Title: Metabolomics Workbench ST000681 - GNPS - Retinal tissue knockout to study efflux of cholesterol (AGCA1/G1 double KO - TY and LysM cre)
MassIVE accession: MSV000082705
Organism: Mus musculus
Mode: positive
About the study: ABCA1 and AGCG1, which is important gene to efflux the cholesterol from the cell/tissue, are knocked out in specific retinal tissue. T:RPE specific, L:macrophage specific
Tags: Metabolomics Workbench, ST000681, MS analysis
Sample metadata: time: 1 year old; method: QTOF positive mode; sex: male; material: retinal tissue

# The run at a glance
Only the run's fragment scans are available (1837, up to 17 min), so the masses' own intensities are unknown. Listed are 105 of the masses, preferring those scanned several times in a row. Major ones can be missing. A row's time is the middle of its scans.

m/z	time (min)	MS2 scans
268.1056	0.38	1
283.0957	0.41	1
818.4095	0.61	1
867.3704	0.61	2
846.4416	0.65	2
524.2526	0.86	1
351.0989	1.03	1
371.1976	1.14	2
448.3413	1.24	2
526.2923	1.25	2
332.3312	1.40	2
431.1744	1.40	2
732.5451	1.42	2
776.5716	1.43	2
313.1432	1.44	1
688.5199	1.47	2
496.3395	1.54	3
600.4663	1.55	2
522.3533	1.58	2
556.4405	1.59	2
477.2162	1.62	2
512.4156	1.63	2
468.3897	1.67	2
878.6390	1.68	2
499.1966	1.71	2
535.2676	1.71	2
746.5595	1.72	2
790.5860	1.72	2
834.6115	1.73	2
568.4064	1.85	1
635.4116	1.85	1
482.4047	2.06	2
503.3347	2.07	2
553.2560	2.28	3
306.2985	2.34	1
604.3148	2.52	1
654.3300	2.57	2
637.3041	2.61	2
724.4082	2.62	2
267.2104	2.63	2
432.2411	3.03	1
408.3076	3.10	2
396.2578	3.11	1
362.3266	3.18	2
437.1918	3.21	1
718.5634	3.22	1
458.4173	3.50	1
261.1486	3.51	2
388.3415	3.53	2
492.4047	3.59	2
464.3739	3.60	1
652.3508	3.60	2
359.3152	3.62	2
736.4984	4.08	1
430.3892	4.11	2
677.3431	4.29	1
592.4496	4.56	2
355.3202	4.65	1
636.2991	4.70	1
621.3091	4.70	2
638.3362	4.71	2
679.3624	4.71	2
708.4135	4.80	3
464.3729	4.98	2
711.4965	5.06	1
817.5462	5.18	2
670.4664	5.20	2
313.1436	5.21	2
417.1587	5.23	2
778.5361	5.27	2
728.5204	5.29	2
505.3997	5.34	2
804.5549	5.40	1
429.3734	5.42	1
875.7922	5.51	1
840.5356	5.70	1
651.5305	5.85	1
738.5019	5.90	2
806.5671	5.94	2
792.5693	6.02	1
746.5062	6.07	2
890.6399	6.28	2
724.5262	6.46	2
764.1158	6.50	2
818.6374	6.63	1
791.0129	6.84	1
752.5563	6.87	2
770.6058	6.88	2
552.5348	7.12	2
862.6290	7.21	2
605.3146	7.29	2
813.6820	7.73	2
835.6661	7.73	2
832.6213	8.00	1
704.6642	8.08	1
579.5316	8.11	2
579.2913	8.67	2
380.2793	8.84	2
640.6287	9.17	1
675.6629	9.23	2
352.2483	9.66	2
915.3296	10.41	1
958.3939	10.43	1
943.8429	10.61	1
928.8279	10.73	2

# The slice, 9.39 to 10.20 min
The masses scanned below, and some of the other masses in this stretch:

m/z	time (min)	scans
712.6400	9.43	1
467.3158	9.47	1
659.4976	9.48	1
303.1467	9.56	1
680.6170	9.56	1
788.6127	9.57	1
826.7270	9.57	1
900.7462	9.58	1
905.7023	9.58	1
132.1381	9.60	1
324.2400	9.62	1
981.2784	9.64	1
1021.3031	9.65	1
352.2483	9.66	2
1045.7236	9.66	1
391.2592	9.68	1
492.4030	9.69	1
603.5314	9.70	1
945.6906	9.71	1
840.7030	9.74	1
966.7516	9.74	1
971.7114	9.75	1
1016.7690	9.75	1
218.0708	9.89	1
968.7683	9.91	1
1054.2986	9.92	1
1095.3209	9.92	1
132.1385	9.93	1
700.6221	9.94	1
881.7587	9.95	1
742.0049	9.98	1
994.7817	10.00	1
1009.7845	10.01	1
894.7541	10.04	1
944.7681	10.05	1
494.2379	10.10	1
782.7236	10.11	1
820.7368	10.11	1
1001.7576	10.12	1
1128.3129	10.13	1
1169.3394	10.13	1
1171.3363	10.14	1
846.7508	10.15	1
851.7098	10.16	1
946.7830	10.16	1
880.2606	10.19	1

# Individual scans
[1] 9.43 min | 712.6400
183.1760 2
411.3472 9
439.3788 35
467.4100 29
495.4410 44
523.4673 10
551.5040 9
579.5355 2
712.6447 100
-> triacylglycerol; TG 40:0; C43H82O6; [M+NH4]+.
Assigned peaks: m/z 183.1760 C12H23O+ | m/z 411.3472 C25H47O4+ | m/z 439.3788 C27H51O4+ | m/z 467.4100 C29H55O4+ | m/z 495.4410 C31H59O4+ | m/z 551.5040 C35H67O4+ | m/z 579.5355 C37H71O4+ | m/z 712.6447 precursor

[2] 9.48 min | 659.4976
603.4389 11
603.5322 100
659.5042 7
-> Ion formula probably C39H72KO5+. Confidence 0.69.
Assigned peaks: m/z 603.4389 C35H64KO5+ | m/z 603.5322 C39H71O4+ | m/z 659.5042 precursor

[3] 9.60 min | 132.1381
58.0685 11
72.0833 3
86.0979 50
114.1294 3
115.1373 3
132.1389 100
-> The ion is C7H18NO+. A better scan would help confirm this.

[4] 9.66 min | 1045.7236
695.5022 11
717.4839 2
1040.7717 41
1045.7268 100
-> Ion formula probably C69H98NaO6+.

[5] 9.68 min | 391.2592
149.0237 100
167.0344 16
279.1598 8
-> Formula candidates: C22H35N2O4+ 0.30. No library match.

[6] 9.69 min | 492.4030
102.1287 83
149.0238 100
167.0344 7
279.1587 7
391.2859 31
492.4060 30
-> Ion formula probably C30H54NO4+. A better scan would help confirm this. Confidence 0.79.
Assigned peaks: m/z 149.0238 C8H5O3+ | m/z 167.0344 C8H7O4+ | m/z 279.1587 C16H23O4+ | m/z 391.2859 C24H39O4+ | m/z 492.4060 precursor

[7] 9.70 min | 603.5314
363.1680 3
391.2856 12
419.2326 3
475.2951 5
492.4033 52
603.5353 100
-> Ion formula probably C39H71O4+.

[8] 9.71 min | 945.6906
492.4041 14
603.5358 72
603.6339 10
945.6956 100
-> Ion formula probably C61H94NaO6+.

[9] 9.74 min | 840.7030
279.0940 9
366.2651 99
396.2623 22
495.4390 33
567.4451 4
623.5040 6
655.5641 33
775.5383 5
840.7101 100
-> Ion formula probably C53H94NO6+. Confidence 0.77. Likely class: Glycerolipids.
Assigned peaks: m/z 366.2651 C21H36NO4+ | m/z 495.4390 C31H59O4+ | m/z 567.4451 C37H59O4+ | m/z 623.5040 C41H67O4+ | m/z 655.5641 C43H75O4+ | m/z 840.7101 precursor

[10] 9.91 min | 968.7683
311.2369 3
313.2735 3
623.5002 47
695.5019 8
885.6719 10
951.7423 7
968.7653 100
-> [M+NH4]+ of TG 60:12, C63H98O6 (rule-based lipid annotation). Only the total of carbons and double bonds is known.
Assigned peaks: m/z 311.2369 C22H31O+ | m/z 313.2735 C19H37O3+ | m/z 623.5002 C41H67O4+ | m/z 695.5019 C47H67O4+ | m/z 951.7423 C63H99O6+ | m/z 968.7653 precursor

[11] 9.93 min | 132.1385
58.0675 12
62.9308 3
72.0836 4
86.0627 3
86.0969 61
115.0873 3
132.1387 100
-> C7H18NO+; most likely C7H17NO as [M+H]+. No structure assigned. Confidence 0.91.
Assigned peaks: m/z 86.0969 C5H12N+ | m/z 132.1387 precursor

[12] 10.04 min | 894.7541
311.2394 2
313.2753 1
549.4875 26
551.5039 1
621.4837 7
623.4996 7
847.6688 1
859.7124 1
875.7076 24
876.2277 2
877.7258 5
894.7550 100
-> Level 3: TG 54:7 | C57H96O6 | [M+NH4]+. Only the total of carbons and double bonds is known.
Assigned peaks: m/z 311.2394 C22H31O+ | m/z 313.2753 C19H37O3+ | m/z 549.4875 C35H65O4+ | m/z 551.5039 C35H67O4+ | m/z 877.7258 C57H97O6+ | m/z 894.7550 precursor

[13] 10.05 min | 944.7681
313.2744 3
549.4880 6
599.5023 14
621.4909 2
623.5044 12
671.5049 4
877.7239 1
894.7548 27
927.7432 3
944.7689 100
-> The ion is C61H102NO6+. Confidence 0.99. Likely class: Glycerolipids.
Assigned peaks: m/z 313.2744 C19H37O3+ | m/z 549.4880 C35H65O4+ | m/z 599.5023 C39H67O4+ | m/z 621.4909 C41H65O4+ | m/z 623.5044 C41H67O4+ | m/z 671.5049 C45H67O4+ | m/z 877.7239 C57H97O6+ | m/z 894.7548 C57H100NO6+ | m/z 927.7432 C61H99O6+ | m/z 944.7689 precursor

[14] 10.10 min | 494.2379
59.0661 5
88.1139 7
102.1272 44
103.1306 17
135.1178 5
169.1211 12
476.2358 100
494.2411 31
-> Low-mass fragments fit 135.1178 C10H15+, 102.1272 C6H16N+. No confident formula. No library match.

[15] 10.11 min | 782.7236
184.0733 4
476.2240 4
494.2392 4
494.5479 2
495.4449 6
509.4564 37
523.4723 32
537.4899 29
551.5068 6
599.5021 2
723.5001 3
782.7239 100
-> Level 3: TG 45:0 | C48H92O6 | [M+NH4]+. Only the total of carbons and double bonds is known.
Assigned peaks: m/z 495.4449 C31H59O4+ | m/z 509.4564 C32H61O4+ | m/z 523.4723 C33H63O4+ | m/z 537.4899 C34H65O4+ | m/z 551.5068 C35H67O4+ | m/z 782.7239 precursor

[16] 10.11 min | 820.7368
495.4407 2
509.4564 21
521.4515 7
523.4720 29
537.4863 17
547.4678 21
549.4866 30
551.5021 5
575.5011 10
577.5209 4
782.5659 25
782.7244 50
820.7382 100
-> The ion is C51H98NO6+. Confidence 0.99. Likely class: Glycerolipids.
Assigned peaks: m/z 495.4407 C31H59O4+ | m/z 509.4564 C32H61O4+ | m/z 523.4720 C33H63O4+ | m/z 537.4863 C34H65O4+ | m/z 549.4866 C35H65O4+ | m/z 551.5021 C35H67O4+ | m/z 575.5011 C37H67O4+ | m/z 577.5209 C37H69O4+ | m/z 782.7244 C48H96NO6+ | m/z 820.7382 precursor

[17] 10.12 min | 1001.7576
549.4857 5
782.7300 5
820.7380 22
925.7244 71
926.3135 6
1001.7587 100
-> Ion formula probably C65H102NaO6+.
Assigned peaks: m/z 820.7380 C55H96O4+• | m/z 1001.7587 precursor

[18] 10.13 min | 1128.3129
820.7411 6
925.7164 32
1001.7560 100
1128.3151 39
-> Likely siloxane background ion. A better scan would help confirm this. Confidence 0.93.

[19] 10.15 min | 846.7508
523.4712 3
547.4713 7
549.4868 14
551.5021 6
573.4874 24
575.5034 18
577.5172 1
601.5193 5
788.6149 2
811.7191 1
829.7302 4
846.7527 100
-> [M+NH4]+ of TG 50:3, C53H96O6 (rule-based lipid annotation). Only the total of carbons and double bonds is known.
Assigned peaks: m/z 523.4712 C33H63O4+ | m/z 547.4713 C35H63O4+ | m/z 549.4868 C35H65O4+ | m/z 551.5021 C35H67O4+ | m/z 573.4874 C37H65O4+ | m/z 575.5034 C37H67O4+ | m/z 577.5172 C37H69O4+ | m/z 601.5193 C39H69O4+ | m/z 811.7191 C53H95O5+ | m/z 829.7302 C53H97O6+ | m/z 846.7527 precursor

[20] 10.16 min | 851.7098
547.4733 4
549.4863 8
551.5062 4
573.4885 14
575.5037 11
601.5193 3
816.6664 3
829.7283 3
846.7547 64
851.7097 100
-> Comes out with scan 19, and the two masses fit one molecule, C53H96O6, as [M+NH4]+ there and [M+Na]+ here. The ion is then C53H96NaO6+.

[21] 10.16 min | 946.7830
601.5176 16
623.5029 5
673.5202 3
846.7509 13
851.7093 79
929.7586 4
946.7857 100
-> Lipid: TG 58:9 (C61H100O6, [M+NH4]+). Only the total of carbons and double bonds is known.
Assigned peaks: m/z 601.5176 C39H69O4+ | m/z 623.5029 C41H67O4+ | m/z 673.5202 C45H69O4+ | m/z 851.7093 C55H95O6+ | m/z 929.7586 C61H101O6+ | m/z 946.7857 precursor

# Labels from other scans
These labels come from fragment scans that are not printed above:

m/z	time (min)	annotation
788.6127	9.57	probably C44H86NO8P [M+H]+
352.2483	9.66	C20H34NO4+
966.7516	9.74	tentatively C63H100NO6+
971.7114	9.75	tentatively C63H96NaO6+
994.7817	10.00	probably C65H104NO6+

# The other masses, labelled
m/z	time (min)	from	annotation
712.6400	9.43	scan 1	TG 40:0, C43H82O6 [M+NH4]+
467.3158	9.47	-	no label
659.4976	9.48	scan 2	tentatively C39H72KO5+
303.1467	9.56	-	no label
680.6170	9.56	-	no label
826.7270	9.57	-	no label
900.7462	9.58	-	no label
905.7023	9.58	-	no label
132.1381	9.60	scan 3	probably C7H18NO+
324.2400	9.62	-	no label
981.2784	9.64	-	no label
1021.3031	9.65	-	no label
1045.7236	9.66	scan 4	tentatively C69H98NaO6+
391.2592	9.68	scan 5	no label
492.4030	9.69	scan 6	tentatively C30H54NO4+
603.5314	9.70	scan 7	tentatively C39H71O4+
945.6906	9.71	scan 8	tentatively C61H94NaO6+
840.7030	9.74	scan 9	tentatively C53H94NO6+
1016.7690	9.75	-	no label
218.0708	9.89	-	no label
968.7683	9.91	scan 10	TG 60:12, C63H98O6 [M+NH4]+
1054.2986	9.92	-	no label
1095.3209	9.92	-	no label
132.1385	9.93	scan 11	probably C7H17NO [M+H]+
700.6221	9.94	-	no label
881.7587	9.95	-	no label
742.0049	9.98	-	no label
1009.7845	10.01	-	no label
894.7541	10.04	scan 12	TG 54:7, C57H96O6 [M+NH4]+
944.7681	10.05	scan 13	C61H102NO6+
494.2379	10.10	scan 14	no label
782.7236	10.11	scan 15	TG 45:0, C48H92O6 [M+NH4]+
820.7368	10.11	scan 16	C51H98NO6+
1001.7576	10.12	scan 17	tentatively C65H102NaO6+
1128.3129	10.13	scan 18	probably a siloxane background ion
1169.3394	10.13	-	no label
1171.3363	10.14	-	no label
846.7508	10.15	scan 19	TG 50:3, C53H96O6 [M+NH4]+
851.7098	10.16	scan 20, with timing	probably [M+Na]+ of the molecule that gives 846.7508 (TG 50:3)
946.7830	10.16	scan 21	TG 58:9, C61H100O6 [M+NH4]+
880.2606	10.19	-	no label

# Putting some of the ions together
- At 10.15 min, 2 masses probably come from one molecule, TG 50:3 (C53H96O6): 846.7508 [M+NH4]+ and 851.7098 [M+Na]+.